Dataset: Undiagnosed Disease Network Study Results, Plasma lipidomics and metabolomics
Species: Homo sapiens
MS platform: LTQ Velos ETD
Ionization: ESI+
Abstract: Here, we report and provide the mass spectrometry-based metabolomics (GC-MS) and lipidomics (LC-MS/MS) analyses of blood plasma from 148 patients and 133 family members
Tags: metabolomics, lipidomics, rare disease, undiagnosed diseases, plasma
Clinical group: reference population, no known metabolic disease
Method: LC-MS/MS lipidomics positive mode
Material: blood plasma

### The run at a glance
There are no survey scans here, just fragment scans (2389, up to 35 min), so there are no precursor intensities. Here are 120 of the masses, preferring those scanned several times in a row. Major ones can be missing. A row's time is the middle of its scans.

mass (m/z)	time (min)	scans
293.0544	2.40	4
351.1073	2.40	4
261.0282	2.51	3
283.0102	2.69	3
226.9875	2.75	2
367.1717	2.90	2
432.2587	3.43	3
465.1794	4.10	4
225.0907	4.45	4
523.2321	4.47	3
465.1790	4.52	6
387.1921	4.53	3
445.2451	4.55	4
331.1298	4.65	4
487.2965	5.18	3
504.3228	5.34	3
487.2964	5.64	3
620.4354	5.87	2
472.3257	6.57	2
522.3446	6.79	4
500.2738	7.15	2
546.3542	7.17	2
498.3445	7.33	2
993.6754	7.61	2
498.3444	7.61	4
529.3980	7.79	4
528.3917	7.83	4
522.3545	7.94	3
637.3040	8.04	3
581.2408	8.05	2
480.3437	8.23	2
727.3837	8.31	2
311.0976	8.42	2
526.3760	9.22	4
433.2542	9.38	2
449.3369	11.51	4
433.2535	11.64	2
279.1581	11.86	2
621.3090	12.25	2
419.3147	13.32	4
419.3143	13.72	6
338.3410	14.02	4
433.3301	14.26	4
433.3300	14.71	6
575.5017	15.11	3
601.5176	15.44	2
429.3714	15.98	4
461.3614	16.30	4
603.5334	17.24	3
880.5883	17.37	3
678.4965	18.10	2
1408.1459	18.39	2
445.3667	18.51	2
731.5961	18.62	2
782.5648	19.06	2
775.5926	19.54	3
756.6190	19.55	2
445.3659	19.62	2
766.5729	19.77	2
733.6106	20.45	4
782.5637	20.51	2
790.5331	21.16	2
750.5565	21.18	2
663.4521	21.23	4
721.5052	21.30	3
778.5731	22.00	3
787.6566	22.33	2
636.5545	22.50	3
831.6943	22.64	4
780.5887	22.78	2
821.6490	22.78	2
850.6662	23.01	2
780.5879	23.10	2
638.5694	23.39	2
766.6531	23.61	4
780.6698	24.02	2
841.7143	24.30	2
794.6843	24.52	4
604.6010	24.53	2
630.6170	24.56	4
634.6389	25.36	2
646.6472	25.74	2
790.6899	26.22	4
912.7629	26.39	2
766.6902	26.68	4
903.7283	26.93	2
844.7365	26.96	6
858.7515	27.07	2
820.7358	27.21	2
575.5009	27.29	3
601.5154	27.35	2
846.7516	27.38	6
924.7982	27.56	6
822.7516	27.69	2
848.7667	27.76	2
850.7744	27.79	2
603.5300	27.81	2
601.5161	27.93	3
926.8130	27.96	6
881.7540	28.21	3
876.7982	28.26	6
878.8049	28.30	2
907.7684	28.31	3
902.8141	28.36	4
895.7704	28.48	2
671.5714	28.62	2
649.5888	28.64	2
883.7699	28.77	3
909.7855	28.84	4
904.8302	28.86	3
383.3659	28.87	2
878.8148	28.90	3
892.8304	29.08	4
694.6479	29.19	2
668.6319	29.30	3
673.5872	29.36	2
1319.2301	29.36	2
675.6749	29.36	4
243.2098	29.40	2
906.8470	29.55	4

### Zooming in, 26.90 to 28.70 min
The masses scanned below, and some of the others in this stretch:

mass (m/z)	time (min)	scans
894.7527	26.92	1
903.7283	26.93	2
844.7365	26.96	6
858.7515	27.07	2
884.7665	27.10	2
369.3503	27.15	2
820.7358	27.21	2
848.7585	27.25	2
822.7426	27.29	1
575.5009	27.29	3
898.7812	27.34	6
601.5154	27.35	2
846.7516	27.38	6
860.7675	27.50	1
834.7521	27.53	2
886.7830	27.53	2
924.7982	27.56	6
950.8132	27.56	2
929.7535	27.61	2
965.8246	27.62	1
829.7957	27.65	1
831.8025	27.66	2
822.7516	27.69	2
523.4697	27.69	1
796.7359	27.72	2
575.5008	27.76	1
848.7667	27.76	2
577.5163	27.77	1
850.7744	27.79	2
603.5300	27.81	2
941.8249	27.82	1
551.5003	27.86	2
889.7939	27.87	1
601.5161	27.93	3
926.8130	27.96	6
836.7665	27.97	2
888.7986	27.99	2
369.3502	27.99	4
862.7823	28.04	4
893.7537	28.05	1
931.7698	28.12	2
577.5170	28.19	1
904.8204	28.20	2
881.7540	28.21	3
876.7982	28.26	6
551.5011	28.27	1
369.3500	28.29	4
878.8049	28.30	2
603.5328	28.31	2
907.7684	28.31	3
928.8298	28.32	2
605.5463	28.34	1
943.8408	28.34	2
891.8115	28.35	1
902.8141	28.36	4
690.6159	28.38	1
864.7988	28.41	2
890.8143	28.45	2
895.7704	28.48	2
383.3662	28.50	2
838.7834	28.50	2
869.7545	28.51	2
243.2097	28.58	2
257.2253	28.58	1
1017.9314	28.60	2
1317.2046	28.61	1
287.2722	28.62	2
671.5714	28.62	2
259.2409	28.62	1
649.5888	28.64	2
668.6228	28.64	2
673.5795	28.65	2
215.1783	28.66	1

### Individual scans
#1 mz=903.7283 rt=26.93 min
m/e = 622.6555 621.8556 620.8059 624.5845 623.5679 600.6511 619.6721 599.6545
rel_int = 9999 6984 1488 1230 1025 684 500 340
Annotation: Tentative composition C57H98NaO6+. What was isolated is the M+2 isotope of that ion.

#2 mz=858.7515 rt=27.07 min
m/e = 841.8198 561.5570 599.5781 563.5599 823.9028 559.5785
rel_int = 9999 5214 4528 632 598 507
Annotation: Ion formula C54H100NO6+; adduct and structure open. This scan alone may not settle the call. Much of the strong signal is not assigned to this ion.

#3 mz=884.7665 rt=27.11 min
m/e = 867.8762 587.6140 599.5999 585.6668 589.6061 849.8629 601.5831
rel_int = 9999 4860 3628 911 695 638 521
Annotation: Tentative composition C56H102NO6+. Much of the strong signal is not assigned to this ion.

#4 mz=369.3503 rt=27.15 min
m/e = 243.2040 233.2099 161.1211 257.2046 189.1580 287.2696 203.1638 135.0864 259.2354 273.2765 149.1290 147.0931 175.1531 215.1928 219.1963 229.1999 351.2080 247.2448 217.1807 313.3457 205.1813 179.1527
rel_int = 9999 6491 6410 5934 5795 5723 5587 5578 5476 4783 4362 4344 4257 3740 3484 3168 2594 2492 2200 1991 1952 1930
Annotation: Ion formula C27H45+; adduct and structure open. This scan alone may not settle the call. Much of the strong signal is not assigned to this ion.

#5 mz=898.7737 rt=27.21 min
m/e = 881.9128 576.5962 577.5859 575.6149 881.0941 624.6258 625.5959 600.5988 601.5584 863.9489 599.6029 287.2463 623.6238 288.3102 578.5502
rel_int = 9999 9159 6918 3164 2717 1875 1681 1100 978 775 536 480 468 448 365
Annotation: Tentative composition C57H102NO6+. What was isolated is the M+2 isotope of that ion.

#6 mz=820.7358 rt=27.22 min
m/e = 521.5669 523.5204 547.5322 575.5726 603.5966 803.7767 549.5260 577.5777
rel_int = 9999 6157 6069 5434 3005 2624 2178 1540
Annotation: Ion formula C51H98NO6+; adduct and structure open. This scan alone may not settle the call.

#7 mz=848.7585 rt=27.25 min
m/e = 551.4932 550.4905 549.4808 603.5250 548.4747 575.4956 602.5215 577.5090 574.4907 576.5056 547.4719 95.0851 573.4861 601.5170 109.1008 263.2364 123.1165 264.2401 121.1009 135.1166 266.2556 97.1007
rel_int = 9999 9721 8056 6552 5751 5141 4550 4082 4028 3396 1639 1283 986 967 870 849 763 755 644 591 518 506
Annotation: Ion formula C53H100NO6+; adduct and structure open. What was isolated is the M+2 isotope of that ion.

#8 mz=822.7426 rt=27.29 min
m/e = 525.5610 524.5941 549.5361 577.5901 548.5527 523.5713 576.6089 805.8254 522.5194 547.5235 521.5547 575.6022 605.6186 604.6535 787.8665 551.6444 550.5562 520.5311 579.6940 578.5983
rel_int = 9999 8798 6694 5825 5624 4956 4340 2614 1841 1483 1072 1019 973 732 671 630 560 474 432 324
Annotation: Tentative composition C51H98NO6+. What was isolated is the M+2 isotope of that ion.

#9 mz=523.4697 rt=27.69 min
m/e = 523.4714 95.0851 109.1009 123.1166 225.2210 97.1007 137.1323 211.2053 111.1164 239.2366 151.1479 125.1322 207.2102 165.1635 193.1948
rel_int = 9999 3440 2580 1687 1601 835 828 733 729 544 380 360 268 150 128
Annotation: Ion formula C33H63O4+; adduct and structure open. (p = 0.96). Class: Glycerolipids.
Peaks: 523.4714 C33H63O4+ precursor; 239.2366 C16H31O+; 225.2210 C15H29O+; 211.2053 C14H27O+; 207.2102 C15H27+; 165.1635 C12H21+; 151.1479 C11H19+; 137.1323 C10H17+; 125.1322 C9H17+; 123.1166 C9H15+; 111.1164 C8H15+; 109.1009 C8H13+; 97.1007 C7H13+; 95.0851 C7H11+

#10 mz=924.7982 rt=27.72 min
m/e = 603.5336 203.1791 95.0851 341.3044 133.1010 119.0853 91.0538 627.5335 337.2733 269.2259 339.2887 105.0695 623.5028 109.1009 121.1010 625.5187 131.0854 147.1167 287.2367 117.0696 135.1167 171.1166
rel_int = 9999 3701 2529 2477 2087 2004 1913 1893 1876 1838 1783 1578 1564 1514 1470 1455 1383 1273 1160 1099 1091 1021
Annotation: [M+NH4]+ of TG 56:6, C59H102O6 (rule-based lipid annotation).
Peaks: 627.5335 C41H71O4+; 625.5187 C41H69O4+; 623.5028 C41H67O4+; 603.5336 C39H71O4+; 341.3044 C21H41O3+; 339.2887 C21H39O3+; 337.2733 C21H37O3+; 287.2367 C20H31O+; 269.2259 C20H29+; 203.1791 C15H23+; 171.1166 C13H15+; 147.1167 C11H15+; 135.1167 C10H15+; 133.1010 C10H13+; 131.0854 C10H11+; 121.1010 C9H13+; 119.0853 C9H11+; 117.0696 C9H9+; 109.1009 C8H13+; 105.0695 C8H9+; 95.0851 C7H11+; 91.0538 C7H7+

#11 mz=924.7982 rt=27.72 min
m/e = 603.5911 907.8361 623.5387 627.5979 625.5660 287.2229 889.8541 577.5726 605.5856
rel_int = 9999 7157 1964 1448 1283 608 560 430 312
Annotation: Ion formula C59H106NO6+; adduct and structure open. This scan alone may not settle the call.

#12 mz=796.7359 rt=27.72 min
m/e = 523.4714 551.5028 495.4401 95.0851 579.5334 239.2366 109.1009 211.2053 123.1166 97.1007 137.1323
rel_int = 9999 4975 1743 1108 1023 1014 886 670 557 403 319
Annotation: Lipid: TG 46:0 (C49H94O6, [M+NH4]+).
Peaks: 579.5334 C37H71O4+; 551.5028 C35H67O4+; 523.4714 C33H63O4+; 495.4401 C31H59O4+; 239.2366 C16H31O+; 211.2053 C14H27O+; 123.1166 C9H15+; 109.1009 C8H13+; 97.1007 C7H13+; 95.0851 C7H11+

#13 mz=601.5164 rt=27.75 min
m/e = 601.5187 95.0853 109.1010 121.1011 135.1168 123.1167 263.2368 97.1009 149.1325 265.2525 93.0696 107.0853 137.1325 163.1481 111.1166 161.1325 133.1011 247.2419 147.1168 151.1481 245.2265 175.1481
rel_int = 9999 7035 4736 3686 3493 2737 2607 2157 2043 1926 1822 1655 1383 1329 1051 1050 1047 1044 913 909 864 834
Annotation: Ion C39H69O4+, likely [M+H-H2O]+ of C39H70O5; structure open. (p = 0.85).
Peaks: 601.5187 C39H69O4+ precursor; 265.2525 C18H33O+; 263.2368 C18H31O+; 247.2419 C18H31+; 245.2265 C18H29+; 175.1481 C13H19+; 163.1481 C12H19+; 161.1325 C12H17+; 151.1481 C11H19+; 149.1325 C11H17+; 147.1168 C11H15+; 137.1325 C10H17+; 135.1168 C10H15+; 133.1011 C10H13+; 123.1167 C9H15+; 121.1011 C9H13+; 111.1166 C8H15+; 109.1010 C8H13+; 107.0853 C8H11+; 97.1009 C7H13+; 95.0853 C7H11+; 93.0696 C7H9+

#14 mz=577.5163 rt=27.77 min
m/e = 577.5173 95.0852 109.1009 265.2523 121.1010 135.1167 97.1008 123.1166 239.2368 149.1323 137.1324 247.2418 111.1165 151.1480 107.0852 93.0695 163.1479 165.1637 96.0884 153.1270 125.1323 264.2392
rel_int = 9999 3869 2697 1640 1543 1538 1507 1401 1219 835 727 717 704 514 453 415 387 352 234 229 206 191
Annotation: Ion formula C37H69O4+; adduct and structure open. (p = 1.00). Class: Glycerolipids.
Peaks: 577.5173 C37H69O4+ precursor; 265.2523 C18H33O+; 247.2418 C18H31+; 239.2368 C16H31O+; 165.1637 C12H21+; 163.1479 C12H19+; 153.1270 C10H17O+; 151.1480 C11H19+; 149.1323 C11H17+; 137.1324 C10H17+; 135.1167 C10H15+; 125.1323 C9H17+; 123.1166 C9H15+; 121.1010 C9H13+; 111.1165 C8H15+; 109.1009 C8H13+; 107.0852 C8H11+; 97.1008 C7H13+; 95.0852 C7H11+; 93.0695 C7H9+

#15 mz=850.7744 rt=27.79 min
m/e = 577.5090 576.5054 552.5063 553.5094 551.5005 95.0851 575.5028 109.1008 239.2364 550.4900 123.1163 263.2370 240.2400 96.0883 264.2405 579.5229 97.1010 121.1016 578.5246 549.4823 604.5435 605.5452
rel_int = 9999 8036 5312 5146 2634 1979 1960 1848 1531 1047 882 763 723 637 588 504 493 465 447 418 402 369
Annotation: Ion formula C53H102NO6+; adduct and structure open. What was isolated is the M+2 isotope of that ion.

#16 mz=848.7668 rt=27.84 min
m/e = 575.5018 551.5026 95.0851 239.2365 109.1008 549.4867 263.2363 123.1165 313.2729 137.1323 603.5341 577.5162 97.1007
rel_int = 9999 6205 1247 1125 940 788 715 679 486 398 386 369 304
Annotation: triacylglycerol; TG 50:2; C53H98O6; [M+NH4]+.
Peaks: 575.5018 C37H67O4+; 551.5026 C35H67O4+; 549.4867 C35H65O4+; 313.2729 C19H37O3+; 263.2363 C18H31O+; 239.2365 C16H31O+; 123.1165 C9H15+; 109.1008 C8H13+; 95.0851 C7H11+

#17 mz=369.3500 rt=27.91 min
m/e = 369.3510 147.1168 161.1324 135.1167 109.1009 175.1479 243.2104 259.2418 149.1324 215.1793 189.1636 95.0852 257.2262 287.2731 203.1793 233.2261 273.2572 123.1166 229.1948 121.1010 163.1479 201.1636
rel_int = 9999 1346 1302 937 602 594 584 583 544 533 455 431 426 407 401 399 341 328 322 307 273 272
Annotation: Ion formula C27H45+; adduct and structure open. (p = 1.00). Class: Steroids and steroid derivatives.
Peaks: 369.3510 C27H45+ precursor; 287.2731 C21H35+ (C6H10 lost); 273.2572 C20H33+ (C7H12 lost); 259.2418 C19H31+; 257.2262 C19H29+; 243.2104 C18H27+; 233.2261 C17H29+; 229.1948 C17H25+; 215.1793 C16H23+; 203.1793 C15H23+; 201.1636 C15H21+; 189.1636 C14H21+; 175.1479 C13H19+; 163.1479 C12H19+; 161.1324 C12H17+; 149.1324 C11H17+; 147.1168 C11H15+; 135.1167 C10H15+; 123.1166 C9H15+; 121.1010 C9H13+; 109.1009 C8H13+; 95.0852 C7H11+

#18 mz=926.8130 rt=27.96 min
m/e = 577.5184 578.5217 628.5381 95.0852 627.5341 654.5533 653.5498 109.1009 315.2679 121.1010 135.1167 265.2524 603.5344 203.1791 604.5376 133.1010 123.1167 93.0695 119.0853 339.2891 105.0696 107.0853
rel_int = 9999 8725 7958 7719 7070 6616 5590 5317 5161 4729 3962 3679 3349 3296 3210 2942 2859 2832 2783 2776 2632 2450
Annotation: triacylglycerol; TG 56:5; C59H104O6; [M+NH4]+. Sum composition; the individual chains are not resolved.
Peaks: 653.5498 C43H73O4+; 627.5341 C41H71O4+; 603.5344 C39H71O4+; 577.5184 C37H69O4+; 339.2891 C21H39O3+; 315.2679 C22H35O+; 265.2524 C18H33O+; 203.1791 C15H23+; 135.1167 C10H15+; 133.1010 C10H13+; 123.1167 C9H15+; 121.1010 C9H13+; 119.0853 C9H11+; 109.1009 C8H13+; 107.0853 C8H11+; 105.0696 C8H9+; 95.0852 C7H11+; 93.0695 C7H9+

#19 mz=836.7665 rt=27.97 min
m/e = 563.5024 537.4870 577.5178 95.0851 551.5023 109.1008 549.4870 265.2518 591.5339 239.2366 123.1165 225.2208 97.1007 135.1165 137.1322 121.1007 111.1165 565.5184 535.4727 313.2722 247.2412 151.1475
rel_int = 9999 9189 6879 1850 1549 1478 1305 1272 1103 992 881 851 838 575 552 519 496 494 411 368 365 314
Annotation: triacylglycerol; TG 49:1; C52H98O6; [M+NH4]+.
Peaks: 591.5339 C38H71O4+; 577.5178 C37H69O4+; 565.5184 C36H69O4+; 563.5024 C36H67O4+; 551.5023 C35H67O4+; 549.4870 C35H65O4+; 537.4870 C34H65O4+; 535.4727 C34H63O4+; 265.2518 C18H33O+; 239.2366 C16H31O+; 225.2208 C15H29O+; 137.1322 C10H17+; 135.1165 C10H15+; 123.1165 C9H15+; 121.1007 C9H13+; 111.1165 C8H15+; 109.1008 C8H13+; 97.1007 C7H13+; 95.0851 C7H11+

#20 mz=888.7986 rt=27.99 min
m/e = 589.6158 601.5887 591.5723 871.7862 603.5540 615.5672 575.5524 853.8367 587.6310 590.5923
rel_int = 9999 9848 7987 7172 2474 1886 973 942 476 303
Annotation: Ion formula C56H106NO6+; adduct and structure open. (p = 0.92). Class: Glycerolipids.
Peaks: 603.5540 C36H75O6+; 601.5887 C41H77O2+; 591.5723 C39H75O3+

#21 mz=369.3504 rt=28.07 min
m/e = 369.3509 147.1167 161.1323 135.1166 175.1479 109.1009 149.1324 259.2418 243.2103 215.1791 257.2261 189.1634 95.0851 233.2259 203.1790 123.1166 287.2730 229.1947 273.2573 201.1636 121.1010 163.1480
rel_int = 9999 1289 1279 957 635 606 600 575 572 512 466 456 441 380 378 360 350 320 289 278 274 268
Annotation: Ion formula C27H45+; adduct and structure open. (p = 1.00). Class: Steroids and steroid derivatives.
Peaks: 369.3509 C27H45+ precursor; 287.2730 C21H35+ (C6H10 lost); 273.2573 C20H33+ (C7H12 lost); 259.2418 C19H31+; 257.2261 C19H29+; 243.2103 C18H27+; 233.2259 C17H29+; 229.1947 C17H25+; 215.1791 C16H23+; 203.1790 C15H23+; 201.1636 C15H21+; 189.1634 C14H21+; 175.1479 C13H19+; 163.1480 C12H19+; 161.1323 C12H17+; 149.1324 C11H17+; 147.1167 C11H15+; 135.1166 C10H15+; 123.1166 C9H15+; 121.1010 C9H13+; 109.1009 C8H13+; 95.0851 C7H11+

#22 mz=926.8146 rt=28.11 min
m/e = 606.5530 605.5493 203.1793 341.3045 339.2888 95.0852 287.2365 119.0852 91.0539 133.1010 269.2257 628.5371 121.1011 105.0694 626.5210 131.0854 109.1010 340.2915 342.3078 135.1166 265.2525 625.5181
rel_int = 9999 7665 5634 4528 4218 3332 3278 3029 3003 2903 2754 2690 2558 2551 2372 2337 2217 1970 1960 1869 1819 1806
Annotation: Lipid: TG 56:5 (C59H104O6, [M+NH4]+).
Peaks: 625.5181 C41H69O4+; 605.5493 C39H73O4+; 341.3045 C21H41O3+; 339.2888 C21H39O3+; 287.2365 C20H31O+; 269.2257 C20H29+; 265.2525 C18H33O+; 203.1793 C15H23+; 135.1166 C10H15+; 133.1010 C10H13+; 131.0854 C10H11+; 121.1011 C9H13+; 119.0852 C9H11+; 109.1010 C8H13+; 105.0694 C8H9+; 95.0852 C7H11+; 91.0539 C7H7+

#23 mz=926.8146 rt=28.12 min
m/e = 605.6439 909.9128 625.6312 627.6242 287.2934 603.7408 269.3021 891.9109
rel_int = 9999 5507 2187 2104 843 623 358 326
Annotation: Ion formula C59H108NO6+; adduct and structure open. (p = 0.92).
Peaks: 287.2934 C18H39O2+

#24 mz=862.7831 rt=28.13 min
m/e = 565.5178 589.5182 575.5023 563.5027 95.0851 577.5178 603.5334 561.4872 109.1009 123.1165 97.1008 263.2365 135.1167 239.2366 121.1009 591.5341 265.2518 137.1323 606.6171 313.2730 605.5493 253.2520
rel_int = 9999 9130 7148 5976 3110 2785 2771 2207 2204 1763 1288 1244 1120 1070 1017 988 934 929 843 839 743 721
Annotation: triacylglycerol; TG 51:2; C54H100O6; [M+NH4]+. Sum composition; the individual chains are not resolved.
Peaks: 606.6171 C40H80NO2+; 605.5493 C39H73O4+; 603.5334 C39H71O4+; 591.5341 C38H71O4+; 589.5182 C38H69O4+; 577.5178 C37H69O4+; 575.5023 C37H67O4+; 565.5178 C36H69O4+; 563.5027 C36H67O4+; 561.4872 C36H65O4+; 313.2730 C19H37O3+; 265.2518 C18H33O+; 263.2365 C18H31O+; 253.2520 C17H33O+; 239.2366 C16H31O+; 137.1323 C10H17+; 135.1167 C10H15+; 123.1165 C9H15+; 121.1009 C9H13+; 109.1009 C8H13+; 97.1008 C7H13+; 95.0851 C7H11+

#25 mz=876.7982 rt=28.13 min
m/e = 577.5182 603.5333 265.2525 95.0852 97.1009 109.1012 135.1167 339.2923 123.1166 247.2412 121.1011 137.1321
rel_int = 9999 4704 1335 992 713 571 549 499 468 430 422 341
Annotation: triacylglycerol; TG 52:2; C55H102O6; [M+NH4]+. Only the total of carbons and double bonds is known.
Peaks: 603.5333 C39H71O4+; 577.5182 C37H69O4+; 265.2525 C18H33O+; 247.2412 C18H31+; 135.1167 C10H15+; 123.1166 C9H15+; 121.1011 C9H13+; 109.1012 C8H13+; 97.1009 C7H13+; 95.0852 C7H11+

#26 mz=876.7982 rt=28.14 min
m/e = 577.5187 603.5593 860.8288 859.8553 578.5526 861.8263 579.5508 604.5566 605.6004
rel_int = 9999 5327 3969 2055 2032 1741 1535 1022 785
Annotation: Ion formula C55H106NO6+; adduct and structure open. (p = 0.98). Class: Glycerolipids.
Peaks: 603.5593 C39H73NO3+•; 577.5187 C37H69O4+

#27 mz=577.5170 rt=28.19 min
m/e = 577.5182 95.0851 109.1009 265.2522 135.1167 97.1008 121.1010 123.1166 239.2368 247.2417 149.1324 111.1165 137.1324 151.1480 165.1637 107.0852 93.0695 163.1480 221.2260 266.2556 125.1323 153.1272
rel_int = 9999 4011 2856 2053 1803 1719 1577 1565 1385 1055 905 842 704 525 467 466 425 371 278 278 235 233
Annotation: Ion formula C37H69O4+; adduct and structure open. (p = 1.00). Class: Glycerolipids.
Peaks: 577.5182 C37H69O4+ precursor; 265.2522 C18H33O+; 247.2417 C18H31+; 239.2368 C16H31O+; 221.2260 C16H29+; 165.1637 C12H21+; 163.1480 C12H19+; 153.1272 C10H17O+; 151.1480 C11H19+; 149.1324 C11H17+; 137.1324 C10H17+; 135.1167 C10H15+; 125.1323 C9H17+; 123.1166 C9H15+; 121.1010 C9H13+; 111.1165 C8H15+; 109.1009 C8H13+; 107.0852 C8H11+; 97.1008 C7H13+; 95.0851 C7H11+; 93.0695 C7H9+

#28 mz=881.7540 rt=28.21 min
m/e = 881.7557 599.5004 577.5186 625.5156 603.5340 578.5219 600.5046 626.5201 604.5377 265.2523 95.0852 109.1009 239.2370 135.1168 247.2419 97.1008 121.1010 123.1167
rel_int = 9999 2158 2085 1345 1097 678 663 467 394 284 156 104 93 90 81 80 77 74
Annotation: Comes out with scan 25, and the two masses fit one molecule, C55H102O6, as [M+NH4]+ there and [M+Na]+ here. So this ion is probably C55H102NaO6+.
Peaks: 881.7557 C55H102NaO6+ precursor; 625.5156 C39H70NaO4+; 603.5340 C39H71O4+; 577.5186 C37H69O4+; 265.2523 C18H33O+; 239.2370 C16H31O+; 135.1168 C10H15+; 109.1009 C8H13+; 95.0852 C7H11+

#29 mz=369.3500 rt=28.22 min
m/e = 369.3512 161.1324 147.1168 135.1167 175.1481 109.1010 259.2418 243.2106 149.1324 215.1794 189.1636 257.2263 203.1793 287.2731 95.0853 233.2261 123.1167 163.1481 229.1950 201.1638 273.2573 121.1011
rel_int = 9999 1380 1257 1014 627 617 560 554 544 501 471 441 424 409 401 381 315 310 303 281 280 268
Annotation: Ion formula C27H45+; adduct and structure open. (p = 1.00). Class: Steroids and steroid derivatives.
Peaks: 369.3512 C27H45+ precursor; 287.2731 C21H35+ (C6H10 lost); 273.2573 C20H33+ (C7H12 lost); 259.2418 C19H31+; 257.2263 C19H29+; 243.2106 C18H27+; 233.2261 C17H29+; 229.1950 C17H25+; 215.1794 C16H23+; 203.1793 C15H23+; 201.1638 C15H21+; 189.1636 C14H21+; 175.1481 C13H19+; 163.1481 C12H19+; 161.1324 C12H17+; 149.1324 C11H17+; 147.1168 C11H15+; 135.1167 C10H15+; 123.1167 C9H15+; 121.1011 C9H13+; 109.1010 C8H13+; 95.0853 C7H11+

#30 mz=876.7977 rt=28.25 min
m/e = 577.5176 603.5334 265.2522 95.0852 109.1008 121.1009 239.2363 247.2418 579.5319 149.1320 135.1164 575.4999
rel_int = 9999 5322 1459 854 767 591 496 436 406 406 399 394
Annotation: Lipid: TG 52:2 (C55H102O6, [M+NH4]+).
Peaks: 603.5334 C39H71O4+; 579.5319 C37H71O4+; 577.5176 C37H69O4+; 265.2522 C18H33O+; 247.2418 C18H31+; 239.2363 C16H31O+; 149.1320 C11H17+; 121.1009 C9H13+; 109.1008 C8H13+; 95.0852 C7H11+

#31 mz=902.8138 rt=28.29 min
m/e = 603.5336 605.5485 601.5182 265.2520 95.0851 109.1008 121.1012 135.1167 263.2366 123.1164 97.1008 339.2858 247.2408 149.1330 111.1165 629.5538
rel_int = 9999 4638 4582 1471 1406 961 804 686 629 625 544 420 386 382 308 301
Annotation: Lipid: TG 54:3 (C57H104O6, [M+NH4]+). Only the total of carbons and double bonds is known.
Peaks: 605.5485 C39H73O4+; 603.5336 C39H71O4+; 601.5182 C39H69O4+; 265.2520 C18H33O+; 263.2366 C18H31O+; 135.1167 C10H15+; 123.1164 C9H15+; 121.1012 C9H13+; 109.1008 C8H13+; 97.1008 C7H13+; 95.0851 C7H11+

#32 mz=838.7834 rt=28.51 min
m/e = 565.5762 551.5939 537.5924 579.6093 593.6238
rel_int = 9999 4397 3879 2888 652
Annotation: Ion formula C52H104NO6+; adduct and structure open. This scan alone may not settle the call.

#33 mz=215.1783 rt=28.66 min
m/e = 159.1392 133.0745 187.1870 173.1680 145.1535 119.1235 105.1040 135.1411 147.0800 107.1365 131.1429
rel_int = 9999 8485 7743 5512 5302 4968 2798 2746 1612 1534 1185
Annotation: Precursor loses C2H2O to 173.1680. Formula: undetermined. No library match.

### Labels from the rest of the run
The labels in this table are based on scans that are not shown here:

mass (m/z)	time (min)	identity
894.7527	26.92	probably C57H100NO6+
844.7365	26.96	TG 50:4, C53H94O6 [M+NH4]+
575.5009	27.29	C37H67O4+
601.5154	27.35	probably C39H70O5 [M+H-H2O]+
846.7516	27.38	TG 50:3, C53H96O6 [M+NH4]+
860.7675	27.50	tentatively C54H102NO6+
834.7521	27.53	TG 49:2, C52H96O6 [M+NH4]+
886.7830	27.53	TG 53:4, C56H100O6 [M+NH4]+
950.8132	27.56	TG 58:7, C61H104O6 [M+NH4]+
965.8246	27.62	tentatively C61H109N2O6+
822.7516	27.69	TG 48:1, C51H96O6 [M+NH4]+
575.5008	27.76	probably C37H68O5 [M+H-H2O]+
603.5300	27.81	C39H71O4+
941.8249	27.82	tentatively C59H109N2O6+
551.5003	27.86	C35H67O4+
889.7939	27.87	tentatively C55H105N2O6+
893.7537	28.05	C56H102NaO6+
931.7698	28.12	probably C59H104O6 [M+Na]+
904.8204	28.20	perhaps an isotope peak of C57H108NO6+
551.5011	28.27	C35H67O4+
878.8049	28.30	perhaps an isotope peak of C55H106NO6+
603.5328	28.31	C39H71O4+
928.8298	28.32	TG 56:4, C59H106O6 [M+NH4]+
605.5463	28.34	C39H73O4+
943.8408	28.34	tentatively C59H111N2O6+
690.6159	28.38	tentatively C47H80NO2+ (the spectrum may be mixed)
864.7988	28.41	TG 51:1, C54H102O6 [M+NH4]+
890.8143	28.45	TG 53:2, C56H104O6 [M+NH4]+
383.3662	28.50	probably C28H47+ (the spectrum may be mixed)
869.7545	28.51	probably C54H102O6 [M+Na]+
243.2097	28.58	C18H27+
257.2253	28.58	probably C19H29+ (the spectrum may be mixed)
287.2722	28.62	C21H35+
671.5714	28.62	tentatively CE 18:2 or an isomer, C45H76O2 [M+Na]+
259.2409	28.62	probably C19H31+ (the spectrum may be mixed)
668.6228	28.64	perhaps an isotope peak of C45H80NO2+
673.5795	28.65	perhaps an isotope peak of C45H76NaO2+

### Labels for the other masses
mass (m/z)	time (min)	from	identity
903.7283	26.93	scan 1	perhaps an isotope peak of C57H98NaO6+
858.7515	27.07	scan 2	probably C54H100NO6+ (the spectrum may be mixed)
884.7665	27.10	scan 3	tentatively C56H102NO6+ (the spectrum may be mixed)
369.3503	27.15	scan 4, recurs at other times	probably C27H45+ (the spectrum may be mixed) (perhaps background, or a peak's tail)
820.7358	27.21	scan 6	probably C51H98NO6+
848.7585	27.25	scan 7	perhaps an isotope peak of C53H100NO6+
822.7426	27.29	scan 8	perhaps an isotope peak of C51H98NO6+
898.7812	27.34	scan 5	perhaps an isotope peak of C57H102NO6+
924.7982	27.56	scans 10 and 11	TG 56:6, C59H102O6 [M+NH4]+
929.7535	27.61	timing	probably [M+Na]+ of the molecule that gives 924.7982 (TG 56:6)
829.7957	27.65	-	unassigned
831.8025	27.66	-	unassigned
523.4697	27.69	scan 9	C33H63O4+
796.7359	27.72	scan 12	TG 46:0, C49H94O6 [M+NH4]+
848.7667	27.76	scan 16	TG 50:2, C53H98O6 [M+NH4]+
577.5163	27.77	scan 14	C37H69O4+
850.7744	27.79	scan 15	perhaps an isotope peak of C53H102NO6+
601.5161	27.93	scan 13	probably C39H70O5 [M+H-H2O]+
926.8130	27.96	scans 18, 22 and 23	TG 56:5, C59H104O6 [M+NH4]+
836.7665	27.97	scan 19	TG 49:1, C52H98O6 [M+NH4]+
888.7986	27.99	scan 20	C56H106NO6+
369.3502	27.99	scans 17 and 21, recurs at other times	C27H45+ (perhaps background, or a peak's tail)
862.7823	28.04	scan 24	TG 51:2, C54H100O6 [M+NH4]+
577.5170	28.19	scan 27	C37H69O4+
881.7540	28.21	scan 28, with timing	probably [M+Na]+ of the molecule that gives 876.7982 (TG 52:2)
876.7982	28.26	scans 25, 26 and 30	TG 52:2, C55H102O6 [M+NH4]+
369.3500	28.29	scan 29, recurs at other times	C27H45+ (perhaps background, or a peak's tail)
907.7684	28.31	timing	probably [M+Na]+ of the molecule that gives 902.8141 (TG 54:3)
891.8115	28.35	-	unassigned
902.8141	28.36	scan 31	TG 54:3, C57H104O6 [M+NH4]+
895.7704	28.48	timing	probably [M+Na]+ of the molecule that gives 890.8143 (TG 53:2)
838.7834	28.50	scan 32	probably C52H104NO6+
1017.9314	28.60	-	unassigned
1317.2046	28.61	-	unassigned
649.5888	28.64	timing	probably [M+H]+ of the molecule that gives 671.5714 (tentatively CE 18:2 or an isomer)
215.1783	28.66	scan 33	unassigned

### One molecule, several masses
- At 27.56 min, 2 masses probably come from one molecule, TG 56:6 (C59H102O6): 924.7982 [M+NH4]+ and 929.7535 [M+Na]+.
- At 28.26 min, 2 masses probably come from one molecule, TG 52:2 (C55H102O6): 876.7982 [M+NH4]+ and 881.7540 [M+Na]+.
- At 28.36 min, 2 masses probably come from one molecule, TG 54:3 (C57H104O6): 902.8141 [M+NH4]+ and 907.7684 [M+Na]+.
- At 28.45 min, 2 masses probably come from one molecule, TG 53:2 (C56H104O6): 890.8143 [M+NH4]+ and 895.7704 [M+Na]+.
- At 28.62 min, 2 masses probably come from one molecule, tentatively CE 18:2 or an isomer (C45H76O2): 671.5714 [M+Na]+ and 649.5888 [M+H]+.